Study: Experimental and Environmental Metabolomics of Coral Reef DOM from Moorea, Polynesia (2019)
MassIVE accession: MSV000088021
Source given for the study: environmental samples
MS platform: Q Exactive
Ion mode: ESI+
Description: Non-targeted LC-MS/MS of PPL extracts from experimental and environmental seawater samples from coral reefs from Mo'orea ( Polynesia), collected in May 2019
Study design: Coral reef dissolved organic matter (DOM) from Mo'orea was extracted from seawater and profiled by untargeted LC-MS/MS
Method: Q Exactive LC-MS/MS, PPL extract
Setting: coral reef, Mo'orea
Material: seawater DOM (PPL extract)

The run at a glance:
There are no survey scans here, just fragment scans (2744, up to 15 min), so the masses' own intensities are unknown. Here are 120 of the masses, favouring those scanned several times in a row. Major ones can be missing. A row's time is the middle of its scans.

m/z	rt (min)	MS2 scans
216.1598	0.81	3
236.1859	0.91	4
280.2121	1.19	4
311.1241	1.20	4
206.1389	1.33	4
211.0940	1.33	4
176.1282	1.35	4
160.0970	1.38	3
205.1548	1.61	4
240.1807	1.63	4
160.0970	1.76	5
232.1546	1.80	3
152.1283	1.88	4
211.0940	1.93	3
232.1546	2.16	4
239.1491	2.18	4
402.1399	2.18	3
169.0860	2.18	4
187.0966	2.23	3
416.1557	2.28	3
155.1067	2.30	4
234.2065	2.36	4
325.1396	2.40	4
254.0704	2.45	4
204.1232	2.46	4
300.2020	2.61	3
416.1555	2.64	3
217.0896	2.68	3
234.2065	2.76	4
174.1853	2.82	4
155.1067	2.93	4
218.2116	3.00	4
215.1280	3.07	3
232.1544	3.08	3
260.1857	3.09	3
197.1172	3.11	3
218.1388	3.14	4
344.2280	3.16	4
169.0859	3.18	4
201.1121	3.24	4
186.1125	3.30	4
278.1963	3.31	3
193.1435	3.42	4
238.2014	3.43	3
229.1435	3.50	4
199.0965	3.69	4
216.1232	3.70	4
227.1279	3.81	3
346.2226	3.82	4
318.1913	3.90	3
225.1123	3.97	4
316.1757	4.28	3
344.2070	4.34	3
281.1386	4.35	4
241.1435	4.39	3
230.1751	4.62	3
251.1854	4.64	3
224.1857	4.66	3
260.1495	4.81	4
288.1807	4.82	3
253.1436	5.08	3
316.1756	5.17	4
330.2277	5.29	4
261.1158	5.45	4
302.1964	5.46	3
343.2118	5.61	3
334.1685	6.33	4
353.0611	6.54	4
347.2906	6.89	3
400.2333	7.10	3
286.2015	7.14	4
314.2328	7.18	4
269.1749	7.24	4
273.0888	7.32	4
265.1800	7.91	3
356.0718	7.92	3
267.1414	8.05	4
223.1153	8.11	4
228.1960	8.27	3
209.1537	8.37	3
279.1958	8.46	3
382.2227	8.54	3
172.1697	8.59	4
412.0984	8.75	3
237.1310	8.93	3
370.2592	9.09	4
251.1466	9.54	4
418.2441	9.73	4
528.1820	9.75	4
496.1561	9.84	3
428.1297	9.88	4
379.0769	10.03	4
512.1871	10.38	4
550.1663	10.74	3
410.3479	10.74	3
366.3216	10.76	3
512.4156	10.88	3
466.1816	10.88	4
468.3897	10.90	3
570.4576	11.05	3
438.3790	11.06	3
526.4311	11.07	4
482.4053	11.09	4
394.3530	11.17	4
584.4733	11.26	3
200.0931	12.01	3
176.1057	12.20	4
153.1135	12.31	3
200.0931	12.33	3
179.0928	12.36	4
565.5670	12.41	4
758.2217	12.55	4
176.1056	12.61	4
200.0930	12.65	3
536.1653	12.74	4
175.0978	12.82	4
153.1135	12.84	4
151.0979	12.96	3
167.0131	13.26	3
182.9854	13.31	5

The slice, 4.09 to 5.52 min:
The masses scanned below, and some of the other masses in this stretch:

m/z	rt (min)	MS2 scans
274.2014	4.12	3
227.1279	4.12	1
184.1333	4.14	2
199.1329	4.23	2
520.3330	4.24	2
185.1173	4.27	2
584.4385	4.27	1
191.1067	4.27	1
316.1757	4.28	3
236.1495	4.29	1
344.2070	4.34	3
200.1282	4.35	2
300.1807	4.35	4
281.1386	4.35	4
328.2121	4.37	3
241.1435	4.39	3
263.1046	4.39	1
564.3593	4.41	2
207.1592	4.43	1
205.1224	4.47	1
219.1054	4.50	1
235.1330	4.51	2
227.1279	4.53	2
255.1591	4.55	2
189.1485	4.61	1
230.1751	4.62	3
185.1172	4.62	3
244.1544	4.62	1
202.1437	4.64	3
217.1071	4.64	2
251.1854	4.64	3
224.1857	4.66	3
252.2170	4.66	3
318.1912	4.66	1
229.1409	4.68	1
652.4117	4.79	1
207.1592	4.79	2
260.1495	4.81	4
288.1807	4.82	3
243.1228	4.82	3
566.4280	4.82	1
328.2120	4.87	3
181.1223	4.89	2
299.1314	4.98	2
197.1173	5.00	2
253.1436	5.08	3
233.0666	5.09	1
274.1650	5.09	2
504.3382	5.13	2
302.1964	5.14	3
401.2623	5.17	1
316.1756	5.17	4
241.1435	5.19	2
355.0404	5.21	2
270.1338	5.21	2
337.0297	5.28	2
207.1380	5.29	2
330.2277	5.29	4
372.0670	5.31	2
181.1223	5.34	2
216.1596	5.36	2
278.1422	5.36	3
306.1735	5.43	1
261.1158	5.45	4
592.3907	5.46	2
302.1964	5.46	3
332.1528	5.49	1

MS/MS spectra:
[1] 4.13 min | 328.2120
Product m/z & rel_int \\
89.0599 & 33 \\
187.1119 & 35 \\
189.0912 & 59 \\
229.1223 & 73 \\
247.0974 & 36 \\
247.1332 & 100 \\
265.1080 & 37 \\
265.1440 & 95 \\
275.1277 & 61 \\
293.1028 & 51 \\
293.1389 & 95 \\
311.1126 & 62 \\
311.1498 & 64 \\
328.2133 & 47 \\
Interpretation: Likely formula C17H26O5 ([M+NH4]+, ion C17H30NO5+).
Annotated peaks:
  229.1223 C15H17O2+
  247.1332 C15H19O3+
  265.1440 C15H21O4+
  328.2133 precursor

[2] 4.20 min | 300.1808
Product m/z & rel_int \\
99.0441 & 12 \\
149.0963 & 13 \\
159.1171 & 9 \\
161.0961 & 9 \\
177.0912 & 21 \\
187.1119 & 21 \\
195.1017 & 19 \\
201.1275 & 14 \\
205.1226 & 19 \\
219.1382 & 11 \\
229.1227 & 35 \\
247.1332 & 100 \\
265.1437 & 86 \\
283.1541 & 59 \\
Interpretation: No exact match. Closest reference: Isolactarorufin, CC1(C)CC2C(C1)C(C)(O)C13CC1(COC3=O)C2O ([M+NH4]+ 284.1856), shifted by +15.9949 (+O). (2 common, 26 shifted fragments) Likely C15H22O5, observed as [M+NH4]+. The formula is firmer than the structure.
Annotated peaks:
  159.1171 C12H15+
  161.0961 C11H13O+
  187.1119 C13H15O+
  201.1275 C14H17O+
  205.1226 C13H17O2+
  219.1382 C14H19O2+
  229.1227 C15H17O2+
  247.1332 C15H19O3+ (2 H2O + NH3 lost)
  265.1437 C15H21O4+ (H2O + NH3 lost)
  283.1541 C15H23O5+ (NH3 lost)

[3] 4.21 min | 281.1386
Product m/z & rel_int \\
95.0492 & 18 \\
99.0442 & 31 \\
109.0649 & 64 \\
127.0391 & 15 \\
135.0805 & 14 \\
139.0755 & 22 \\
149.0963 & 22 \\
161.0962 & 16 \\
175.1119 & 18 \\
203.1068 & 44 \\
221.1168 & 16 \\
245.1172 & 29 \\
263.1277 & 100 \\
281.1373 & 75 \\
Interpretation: The ion is C15H21O5+.
Annotated peaks:
  95.0492 C6H7O+
  99.0442 C5H7O2+
  109.0649 C7H9O+
  127.0391 C6H7O3+
  139.0755 C8H11O2+
  161.0962 C11H13O+
  175.1119 C12H15O+
  203.1068 C13H15O2+ (C2H6O3 lost)
  221.1168 C13H17O3+ (C2H4O2 lost)
  245.1172 C15H17O3+ (2 H2O lost)
  263.1277 C15H19O4+ (H2O lost)
  281.1373 precursor

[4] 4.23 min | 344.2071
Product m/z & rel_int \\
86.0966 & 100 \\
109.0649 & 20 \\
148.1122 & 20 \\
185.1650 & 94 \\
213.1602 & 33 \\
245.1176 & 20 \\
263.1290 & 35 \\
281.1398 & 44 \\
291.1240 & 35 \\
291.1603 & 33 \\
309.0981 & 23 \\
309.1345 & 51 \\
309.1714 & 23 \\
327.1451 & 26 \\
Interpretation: Best ion formula, uncertain: C17H30NO6+.

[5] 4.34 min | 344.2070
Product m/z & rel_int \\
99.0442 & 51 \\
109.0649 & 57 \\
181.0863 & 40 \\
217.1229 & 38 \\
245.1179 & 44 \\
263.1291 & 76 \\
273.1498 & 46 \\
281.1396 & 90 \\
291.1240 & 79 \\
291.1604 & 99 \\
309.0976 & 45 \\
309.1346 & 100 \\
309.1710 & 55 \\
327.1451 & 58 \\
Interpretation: Likely formula C17H26O6 ([M+NH4]+, ion C17H30NO6+).
Annotated peaks:
  99.0442 C5H7O2+
  109.0649 C7H9O+
  181.0863 C10H13O3+
  217.1229 C14H17O2+
  245.1179 C15H17O3+
  263.1291 C15H19O4+
  273.1498 C17H21O3+
  281.1396 C15H21O5+

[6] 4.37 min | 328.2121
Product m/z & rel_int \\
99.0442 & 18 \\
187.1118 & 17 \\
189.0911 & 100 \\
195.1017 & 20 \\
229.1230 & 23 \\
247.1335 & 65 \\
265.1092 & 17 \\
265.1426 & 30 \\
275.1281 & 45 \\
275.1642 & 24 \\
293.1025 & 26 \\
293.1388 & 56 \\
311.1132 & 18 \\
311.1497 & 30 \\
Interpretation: Best ion formula, uncertain: C17H30NO5+.

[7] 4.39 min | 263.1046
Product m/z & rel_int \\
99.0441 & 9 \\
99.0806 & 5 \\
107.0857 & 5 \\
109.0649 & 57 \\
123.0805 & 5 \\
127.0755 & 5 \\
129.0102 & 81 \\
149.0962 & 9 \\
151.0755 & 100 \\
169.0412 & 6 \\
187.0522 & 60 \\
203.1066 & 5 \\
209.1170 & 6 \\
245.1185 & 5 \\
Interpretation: Best ion formula, uncertain: C13H20KO3+. This ion alone may not settle the call.
Annotated peaks:
  99.0441 C5H7O2+
  99.0806 C6H11O+
  107.0857 C8H11+
  109.0649 C7H9O+
  127.0755 C7H11O2+
  129.0102 C7H6K+
  151.0755 C9H11O2+
  169.0412 C10H10K+
  187.0522 C10H12KO+ (C3H8O2 lost)
  209.1170 C12H17O3+ (CH3K lost)

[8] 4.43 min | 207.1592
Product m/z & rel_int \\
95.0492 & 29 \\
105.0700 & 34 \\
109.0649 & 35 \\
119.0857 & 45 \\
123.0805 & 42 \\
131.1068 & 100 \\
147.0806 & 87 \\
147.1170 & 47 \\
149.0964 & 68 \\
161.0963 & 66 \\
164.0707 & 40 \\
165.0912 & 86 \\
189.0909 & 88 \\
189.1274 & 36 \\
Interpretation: Likely formula C10H22O4 ([M+H]+, ion C10H23O4+). Some main peaks are unassigned, so the spectrum may be mixed.

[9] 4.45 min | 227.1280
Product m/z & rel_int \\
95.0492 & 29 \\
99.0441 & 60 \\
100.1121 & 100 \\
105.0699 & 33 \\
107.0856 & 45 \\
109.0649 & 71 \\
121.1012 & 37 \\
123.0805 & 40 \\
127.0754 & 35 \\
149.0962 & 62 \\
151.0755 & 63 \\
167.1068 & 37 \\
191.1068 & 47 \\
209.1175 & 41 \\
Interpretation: The ion is C12H19O4+.
Annotated peaks:
  95.0492 C6H7O+
  99.0441 C5H7O2+
  105.0699 C8H9+
  107.0856 C8H11+
  109.0649 C7H9O+
  127.0754 C7H11O2+
  151.0755 C9H11O2+ (C3H8O2 lost)
  167.1068 C10H15O2+ (C2H4O2 lost)
  191.1068 C12H15O2+ (2 H2O lost)
  209.1175 C12H17O3+ (H2O lost)

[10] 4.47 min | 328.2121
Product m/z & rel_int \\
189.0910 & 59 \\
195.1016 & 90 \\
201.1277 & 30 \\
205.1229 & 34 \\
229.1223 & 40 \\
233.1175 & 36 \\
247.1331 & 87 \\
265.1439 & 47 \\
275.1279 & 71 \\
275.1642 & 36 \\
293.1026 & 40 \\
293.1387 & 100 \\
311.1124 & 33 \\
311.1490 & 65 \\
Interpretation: Best ion formula, uncertain: C17H30NO5+.
Annotated peaks:
  195.1016 C11H15O3+
  201.1277 C14H17O+
  229.1223 C15H17O2+
  233.1175 C14H17O3+
  247.1331 C15H19O3+
  265.1439 C15H21O4+
  275.1642 C17H23O3+ (2 H2O + NH3 lost)

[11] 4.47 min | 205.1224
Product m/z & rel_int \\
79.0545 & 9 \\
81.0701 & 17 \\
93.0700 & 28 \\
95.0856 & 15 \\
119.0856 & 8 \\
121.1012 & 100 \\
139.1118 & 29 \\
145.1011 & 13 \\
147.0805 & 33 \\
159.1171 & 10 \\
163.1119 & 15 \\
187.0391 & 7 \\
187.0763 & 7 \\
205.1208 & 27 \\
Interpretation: The ion is C13H17O2+. A better scan would help confirm this.
Annotated peaks:
  79.0545 C6H7+
  81.0701 C6H9+
  93.0700 C7H9+
  95.0856 C7H11+
  119.0856 C9H11+ (C4H6O2 lost)
  139.1118 C9H15O+ (C4H2O lost)
  145.1011 C11H13+ (C2H4O2 lost)
  147.0805 C10H11O+ (C3H6O lost)
  159.1171 C12H15+ (CH2O2 lost)
  163.1119 C11H15O+ (C2H2O lost)
  205.1208 precursor

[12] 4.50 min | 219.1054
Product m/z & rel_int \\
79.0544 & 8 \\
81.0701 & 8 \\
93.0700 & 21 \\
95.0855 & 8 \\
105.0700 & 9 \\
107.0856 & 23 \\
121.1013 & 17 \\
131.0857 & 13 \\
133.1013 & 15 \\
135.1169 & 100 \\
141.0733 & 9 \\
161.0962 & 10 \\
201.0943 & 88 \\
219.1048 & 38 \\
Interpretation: Best ion formula, uncertain: C10H19O3S+.
Annotated peaks:
  79.0544 C6H7+
  81.0701 C6H9+
  93.0700 C7H9+
  95.0855 C7H11+
  105.0700 C8H9+
  107.0856 C8H11+
  131.0857 C10H11+
  135.1169 C10H15+
  141.0733 C8H13S+ (C2H6O3 lost)
  201.0943 C10H17O2S+ (H2O lost)
  219.1048 precursor

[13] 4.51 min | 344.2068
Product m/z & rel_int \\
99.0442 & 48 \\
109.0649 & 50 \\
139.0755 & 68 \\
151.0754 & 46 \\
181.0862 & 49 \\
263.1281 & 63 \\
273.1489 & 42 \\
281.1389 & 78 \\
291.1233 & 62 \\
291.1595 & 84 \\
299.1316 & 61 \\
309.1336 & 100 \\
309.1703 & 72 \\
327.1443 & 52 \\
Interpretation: Likely formula C17H26O6 ([M+NH4]+, ion C17H30NO6+).
Annotated peaks:
  99.0442 C5H7O2+
  109.0649 C7H9O+
  139.0755 C8H11O2+
  151.0754 C9H11O2+
  181.0862 C10H13O3+
  263.1281 C15H19O4+
  273.1489 C17H21O3+
  281.1389 C15H21O5+
  291.1595 C17H23O4+ (2 H2O + NH3 lost)
  309.1703 C17H25O5+ (H2O + NH3 lost)

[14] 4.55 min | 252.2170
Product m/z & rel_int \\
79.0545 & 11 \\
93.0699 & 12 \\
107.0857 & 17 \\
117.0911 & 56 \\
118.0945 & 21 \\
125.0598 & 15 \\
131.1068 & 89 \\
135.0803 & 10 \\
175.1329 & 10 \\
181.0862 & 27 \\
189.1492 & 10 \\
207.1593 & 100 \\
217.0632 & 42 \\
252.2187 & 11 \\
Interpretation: Likely formula C12H26O4 ([M+NH4]+, ion C12H30NO4+).
Annotated peaks:
  79.0545 C6H7+
  93.0699 C7H9+
  107.0857 C8H11+
  117.0911 C6H13O2+
  131.1068 C7H15O2+
  175.1329 C9H19O3+
  189.1492 C10H21O3+
  207.1593 C10H23O4+ (C2H7N lost)
  252.2187 precursor

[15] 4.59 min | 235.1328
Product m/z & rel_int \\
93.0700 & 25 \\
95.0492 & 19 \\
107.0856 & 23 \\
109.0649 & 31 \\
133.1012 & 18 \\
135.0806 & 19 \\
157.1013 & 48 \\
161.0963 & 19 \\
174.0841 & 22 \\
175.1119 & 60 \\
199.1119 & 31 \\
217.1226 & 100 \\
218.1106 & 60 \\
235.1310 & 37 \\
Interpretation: Likely formula C14H18O3 ([M+H]+, ion C14H19O3+).
Annotated peaks:
  93.0700 C7H9+
  95.0492 C6H7O+
  107.0856 C8H11+
  109.0649 C7H9O+
  157.1013 C12H13+ (C2H6O3 lost)
  161.0963 C11H13O+ (C3H6O2 lost)
  175.1119 C12H15O+ (C2H4O2 lost)
  199.1119 C14H15O+ (2 H2O lost)
  217.1226 C14H17O2+ (H2O lost)
  235.1310 precursor

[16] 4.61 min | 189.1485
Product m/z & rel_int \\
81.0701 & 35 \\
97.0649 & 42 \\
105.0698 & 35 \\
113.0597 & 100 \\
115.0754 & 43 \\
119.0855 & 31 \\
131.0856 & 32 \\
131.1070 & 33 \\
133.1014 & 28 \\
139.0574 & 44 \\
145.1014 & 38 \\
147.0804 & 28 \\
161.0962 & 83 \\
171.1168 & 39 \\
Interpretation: Likely formula C10H20O3 ([M+H]+, ion C10H21O3+).

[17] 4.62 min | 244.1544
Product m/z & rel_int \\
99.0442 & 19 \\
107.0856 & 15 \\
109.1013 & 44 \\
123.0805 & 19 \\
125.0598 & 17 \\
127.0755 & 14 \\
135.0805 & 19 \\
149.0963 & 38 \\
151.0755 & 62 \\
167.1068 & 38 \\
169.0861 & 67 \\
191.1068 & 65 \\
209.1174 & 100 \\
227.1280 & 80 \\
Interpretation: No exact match. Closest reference: 3-(5,6-dihydroxyheptyl)-4-methyl-2H-furan-5-one, CC1=C(CCCCC(O)C(C)O)COC1=O ([M+NH4]+ 246.1700), shifted by -2.0157 (-H2). (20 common, 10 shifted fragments) Formula C12H18O4, [M+NH4]+. Treat the relationship as a lead only.
Annotated peaks:
  107.0856 C8H11+
  109.1013 C8H13+
  125.0598 C7H9O2+
  151.0755 C9H11O2+
  167.1068 C10H15O2+ (C2H7NO2 lost)
  169.0861 C9H13O3+ (C3H9NO lost)
  191.1068 C12H15O2+ (2 H2O + NH3 lost)
  209.1174 C12H17O3+ (H2O + NH3 lost)
  227.1280 C12H19O4+ (NH3 lost)

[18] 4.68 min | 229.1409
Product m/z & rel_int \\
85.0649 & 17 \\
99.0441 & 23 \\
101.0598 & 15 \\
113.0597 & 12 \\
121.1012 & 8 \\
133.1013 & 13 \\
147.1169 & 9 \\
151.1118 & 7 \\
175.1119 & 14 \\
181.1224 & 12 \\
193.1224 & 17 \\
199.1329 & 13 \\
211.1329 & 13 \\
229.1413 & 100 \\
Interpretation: Likely formula C10H22O4 ([M+Na]+, ion C10H22NaO4+). This ion alone may not settle the call.
Annotated peaks:
  85.0649 C5H9O+
  99.0441 C5H7O2+
  101.0598 C5H9O2+
  113.0597 C6H9O2+
  151.1118 C10H15O+
  229.1413 precursor

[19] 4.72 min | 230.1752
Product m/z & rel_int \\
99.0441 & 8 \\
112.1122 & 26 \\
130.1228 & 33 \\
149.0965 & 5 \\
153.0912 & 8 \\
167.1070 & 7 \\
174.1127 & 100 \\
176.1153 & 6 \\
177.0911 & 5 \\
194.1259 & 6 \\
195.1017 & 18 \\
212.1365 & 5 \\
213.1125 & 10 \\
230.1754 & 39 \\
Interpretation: [M+H]+ of C12H23NO3, probably Icaridin, CCC(C)OC(=O)N1CCCCC1CCO.
Ranked candidates for C12H23NO3 [M+H]+:
  Icaridin, CCC(C)OC(=O)N1CCCCC1CCO: 77%
  not listed: 23%
Annotated peaks:
  99.0441 C5H7O2+
  112.1122 C7H14N+
  130.1228 C7H16NO+
  153.0912 C9H13O2+
  167.1070 C10H15O2+
  174.1127 C8H16NO3+ (C4H8 lost)
  230.1754 precursor

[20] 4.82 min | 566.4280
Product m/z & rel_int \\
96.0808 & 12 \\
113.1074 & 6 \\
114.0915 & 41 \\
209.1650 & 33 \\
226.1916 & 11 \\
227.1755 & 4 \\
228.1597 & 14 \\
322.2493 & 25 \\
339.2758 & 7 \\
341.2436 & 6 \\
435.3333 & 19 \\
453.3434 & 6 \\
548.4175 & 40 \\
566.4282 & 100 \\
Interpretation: Tentatively O=C1CCCCCNC(=O)CCCCCNC(=O)CCCCCNC(=O)CCCCCNC(=O)CCCCCN1 (C30H55N5O5, [M+H]+).
Ranked candidates for C30H55N5O5 [M+H]+:
  O=C1CCCCCNC(=O)CCCCCNC(=O)CCCCCNC(=O)CCCCCNC(=O)CCCCCN1: 58%
  not listed: 42%
Annotated peaks:
  96.0808 C6H10N+
  113.1074 C6H13N2+
  114.0915 C6H12NO+
  209.1650 C12H21N2O+
  226.1916 C12H24N3O+
  227.1755 C12H23N2O2+
  228.1597 C12H22NO3+
  322.2493 C18H32N3O2+
  339.2758 C18H35N4O2+
  341.2436 C18H33N2O4+
  435.3333 C24H43N4O3+
  453.3434 C24H45N4O4+
  548.4175 C30H54N5O4+ (H2O lost)
  566.4282 precursor

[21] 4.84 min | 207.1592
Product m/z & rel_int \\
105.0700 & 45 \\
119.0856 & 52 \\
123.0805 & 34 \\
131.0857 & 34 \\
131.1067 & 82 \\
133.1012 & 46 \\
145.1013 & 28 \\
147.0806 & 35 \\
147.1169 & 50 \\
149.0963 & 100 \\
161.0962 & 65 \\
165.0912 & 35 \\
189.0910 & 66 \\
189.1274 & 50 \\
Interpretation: Likely formula C10H22O4 ([M+H]+, ion C10H23O4+). Some main peaks are unassigned, so the spectrum may be mixed.

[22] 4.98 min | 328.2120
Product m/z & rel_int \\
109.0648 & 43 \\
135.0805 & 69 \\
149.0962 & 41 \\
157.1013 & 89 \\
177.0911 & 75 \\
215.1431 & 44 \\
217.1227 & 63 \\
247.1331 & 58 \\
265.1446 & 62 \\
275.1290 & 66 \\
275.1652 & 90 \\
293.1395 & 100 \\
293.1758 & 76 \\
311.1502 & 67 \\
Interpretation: Likely formula C17H26O5 ([M+NH4]+, ion C17H30NO5+).
Annotated peaks:
  109.0648 C7H9O+
  157.1013 C12H13+
  177.0911 C11H13O2+
  215.1431 C15H19O+
  217.1227 C14H17O2+
  247.1331 C15H19O3+
  265.1446 C15H21O4+
  275.1652 C17H23O3+ (2 H2O + NH3 lost)
  293.1758 C17H25O4+ (H2O + NH3 lost)

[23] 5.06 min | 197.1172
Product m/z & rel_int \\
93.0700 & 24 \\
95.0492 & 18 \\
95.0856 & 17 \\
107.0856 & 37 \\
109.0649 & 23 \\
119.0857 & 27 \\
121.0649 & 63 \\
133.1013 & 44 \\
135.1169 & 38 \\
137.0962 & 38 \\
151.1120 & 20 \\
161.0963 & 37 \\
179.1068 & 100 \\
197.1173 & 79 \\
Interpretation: [M+H]+ of C11H16O3; probably Loliolide, CC1(C)CC(O)CC2(C)OC(=O)C=C12 or a near isomer. Class: Benzofurans.
Ranked candidates for C11H16O3 [M+H]+:
  Loliolide, CC1(C)CC(O)CC2(C)OC(=O)C=C12: 41%
  not listed: 59%
Annotated peaks:
  93.0700 C7H9+
  95.0492 C6H7O+
  95.0856 C7H11+
  107.0856 C8H11+ (C3H6O3 lost)
  109.0649 C7H9O+ (C4H8O2 lost)
  119.0857 C9H11+ (C2H6O3 lost)
  121.0649 C8H9O+ (C3H8O2 lost)
  135.1169 C10H15+ (CH2O3 lost)
  137.0962 C9H13O+ (C2H4O2 lost)
  151.1120 C10H15O+ (CH2O2 lost)
  161.0963 C11H13O+ (2 H2O lost)
  179.1068 C11H15O2+ (H2O lost)
  197.1173 precursor

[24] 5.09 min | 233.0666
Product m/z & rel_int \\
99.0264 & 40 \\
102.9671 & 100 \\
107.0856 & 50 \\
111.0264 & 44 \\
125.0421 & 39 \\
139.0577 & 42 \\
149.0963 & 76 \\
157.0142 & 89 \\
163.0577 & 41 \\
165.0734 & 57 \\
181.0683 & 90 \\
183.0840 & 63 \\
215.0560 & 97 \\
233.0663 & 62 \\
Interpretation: Best ion formula, uncertain: C10H17O2S2+.
Annotated peaks:
  99.0264 C5H7S+
  102.9671 C3H3S2+
  107.0856 C8H11+
  111.0264 C6H7S+
  125.0421 C7H9S+
  139.0577 C8H11S+ (C2H6O2S lost)
  157.0142 C7H9S2+ (C3H8O2 lost)
  163.0577 C10H11S+
  165.0734 C10H13S+
  181.0683 C10H13OS+
  183.0840 C10H15OS+ (H2OS lost)
  215.0560 C10H15OS2+ (H2O lost)
  233.0663 precursor

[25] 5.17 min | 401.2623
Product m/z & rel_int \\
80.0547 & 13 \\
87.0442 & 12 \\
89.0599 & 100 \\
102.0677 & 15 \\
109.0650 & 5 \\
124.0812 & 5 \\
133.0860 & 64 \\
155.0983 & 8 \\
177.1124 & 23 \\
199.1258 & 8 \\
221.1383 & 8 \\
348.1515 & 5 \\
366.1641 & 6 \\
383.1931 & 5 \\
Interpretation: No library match. No formula scored well. Fragments with one fitting formula: 89.0599 C4H9O2+, 87.0442 C4H7O2+. Possible markers: 89.0599 (polyethylene glycol unit).

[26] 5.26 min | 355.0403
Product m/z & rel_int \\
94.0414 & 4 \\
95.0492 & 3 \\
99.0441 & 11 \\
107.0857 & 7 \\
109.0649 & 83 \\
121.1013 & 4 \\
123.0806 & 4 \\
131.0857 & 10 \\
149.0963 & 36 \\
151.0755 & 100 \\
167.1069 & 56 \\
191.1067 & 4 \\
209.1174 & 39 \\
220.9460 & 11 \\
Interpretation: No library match. Candidate ion formulas, none certain: C13H16BrN4O3+, score 0.29; C16H16ClO5S+, score 0.10. Fragments with one fitting formula: 151.0755 C9H11O2+, 131.0857 C10H11+, 109.0649 C7H9O+, 107.0857 C8H11+, 99.0441 C5H7O2+.

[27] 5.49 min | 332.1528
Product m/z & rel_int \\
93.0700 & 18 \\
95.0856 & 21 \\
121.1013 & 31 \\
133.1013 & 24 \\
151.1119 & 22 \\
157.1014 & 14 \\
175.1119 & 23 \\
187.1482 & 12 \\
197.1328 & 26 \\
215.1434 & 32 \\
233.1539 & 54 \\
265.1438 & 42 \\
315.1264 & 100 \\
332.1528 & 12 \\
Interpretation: Best ion formula, uncertain: C15H26NO5S+.
Annotated peaks:
  93.0700 C7H9+
  95.0856 C7H11+
  151.1119 C10H15O+
  157.1014 C12H13+
  175.1119 C12H15O+
  187.1482 C14H19+
  233.1539 C15H21O2+
  265.1438 C15H21O4+
  315.1264 C15H23O5S+ (NH3 lost)
  332.1528 precursor

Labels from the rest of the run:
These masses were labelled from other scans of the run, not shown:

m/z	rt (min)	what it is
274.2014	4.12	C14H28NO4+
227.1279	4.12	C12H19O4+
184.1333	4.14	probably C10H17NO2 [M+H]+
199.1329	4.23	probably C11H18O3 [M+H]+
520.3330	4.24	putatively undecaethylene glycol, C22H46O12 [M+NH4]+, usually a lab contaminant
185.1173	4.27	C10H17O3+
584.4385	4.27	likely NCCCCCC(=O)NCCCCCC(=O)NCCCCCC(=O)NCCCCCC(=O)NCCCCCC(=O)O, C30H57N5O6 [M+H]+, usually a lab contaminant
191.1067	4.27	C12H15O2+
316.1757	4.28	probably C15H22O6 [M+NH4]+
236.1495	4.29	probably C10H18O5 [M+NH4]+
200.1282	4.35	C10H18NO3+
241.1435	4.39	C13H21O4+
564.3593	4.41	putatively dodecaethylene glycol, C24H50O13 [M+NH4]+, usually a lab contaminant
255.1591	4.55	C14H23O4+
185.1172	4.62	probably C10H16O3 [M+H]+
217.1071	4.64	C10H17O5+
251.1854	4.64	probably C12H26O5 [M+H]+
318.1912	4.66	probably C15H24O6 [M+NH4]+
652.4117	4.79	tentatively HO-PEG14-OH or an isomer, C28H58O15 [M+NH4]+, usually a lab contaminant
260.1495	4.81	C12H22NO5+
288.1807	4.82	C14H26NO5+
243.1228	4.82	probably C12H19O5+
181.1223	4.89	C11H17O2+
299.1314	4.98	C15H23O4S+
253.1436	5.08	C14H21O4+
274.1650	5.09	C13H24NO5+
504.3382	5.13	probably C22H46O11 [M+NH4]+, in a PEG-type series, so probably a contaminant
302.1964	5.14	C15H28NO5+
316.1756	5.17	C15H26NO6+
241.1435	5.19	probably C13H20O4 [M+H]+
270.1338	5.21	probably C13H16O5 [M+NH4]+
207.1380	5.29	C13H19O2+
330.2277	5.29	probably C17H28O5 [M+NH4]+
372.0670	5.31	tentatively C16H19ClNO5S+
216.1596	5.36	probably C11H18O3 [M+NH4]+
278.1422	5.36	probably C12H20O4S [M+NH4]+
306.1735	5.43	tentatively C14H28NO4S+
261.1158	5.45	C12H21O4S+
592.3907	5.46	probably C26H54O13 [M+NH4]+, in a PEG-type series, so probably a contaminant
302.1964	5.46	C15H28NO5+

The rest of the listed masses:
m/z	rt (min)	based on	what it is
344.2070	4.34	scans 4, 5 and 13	probably C17H26O6 [M+NH4]+
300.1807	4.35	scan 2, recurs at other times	probably C15H22O5 [M+NH4]+ (perhaps background, or a peak's tail)
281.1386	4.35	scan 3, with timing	probably [M+H-H2O]+ of the molecule that gives 316.1757 (C15H22O6)
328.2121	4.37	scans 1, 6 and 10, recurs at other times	probably C17H26O5 [M+NH4]+ (perhaps background, or a peak's tail)
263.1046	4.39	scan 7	tentatively C13H20KO3+
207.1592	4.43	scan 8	probably C10H22O4 [M+H]+ (the spectrum may be mixed)
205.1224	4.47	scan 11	probably C13H17O2+
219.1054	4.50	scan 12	tentatively C10H19O3S+
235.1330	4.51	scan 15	probably C14H18O3 [M+H]+
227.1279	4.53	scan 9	C12H19O4+
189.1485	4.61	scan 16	probably C10H20O3 [M+H]+
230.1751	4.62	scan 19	likely Icaridin, C12H23NO3 [M+H]+
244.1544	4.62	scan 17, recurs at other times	probably C12H18O4 [M+NH4]+ (perhaps background, or a peak's tail)
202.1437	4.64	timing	probably [M+NH4]+ of the molecule that gives 185.1172 (C10H16O3)
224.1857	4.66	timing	probably [M+NH4]+ of the molecule that gives 229.1409 (C10H22O4)
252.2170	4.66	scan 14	probably C12H26O4 [M+NH4]+
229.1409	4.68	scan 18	probably C10H22O4 [M+Na]+
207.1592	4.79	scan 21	probably C10H22O4 [M+H]+ (the spectrum may be mixed)
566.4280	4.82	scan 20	tentatively O=C1CCCCCNC(=O)CCCCCNC(=O)CCCCCNC(=O)CCCCCNC(=O)CCCCCN1, C30H55N5O5 [M+H]+, usually a lab contaminant
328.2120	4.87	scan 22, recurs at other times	probably C17H26O5 [M+NH4]+ (perhaps background, or a peak's tail)
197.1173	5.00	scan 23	likely Loliolide or an isomer, C11H16O3 [M+H]+
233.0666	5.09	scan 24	tentatively C10H17O2S2+
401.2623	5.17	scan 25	unknown
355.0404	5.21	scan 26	unknown
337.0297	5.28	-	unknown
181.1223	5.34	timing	probably [M+H-H2O]+ of the molecule that gives 216.1596 (C11H18O3)
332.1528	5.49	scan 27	tentatively C15H26NO5S+

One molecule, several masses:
- At 4.28 min, 2 masses probably come from one molecule, C15H22O6: 316.1757 [M+NH4]+ and 281.1386 [M+H-H2O]+.
- At 4.62 min, 2 masses probably come from one molecule, C10H16O3: 185.1172 [M+H]+ and 202.1437 [M+NH4]+.
- At 4.68 min, 2 masses probably come from one molecule, C10H22O4: 229.1409 [M+Na]+ and 224.1857 [M+NH4]+.
- At 5.36 min, 2 masses probably come from one molecule, C11H18O3: 216.1596 [M+NH4]+ and 181.1223 [M+H-H2O]+.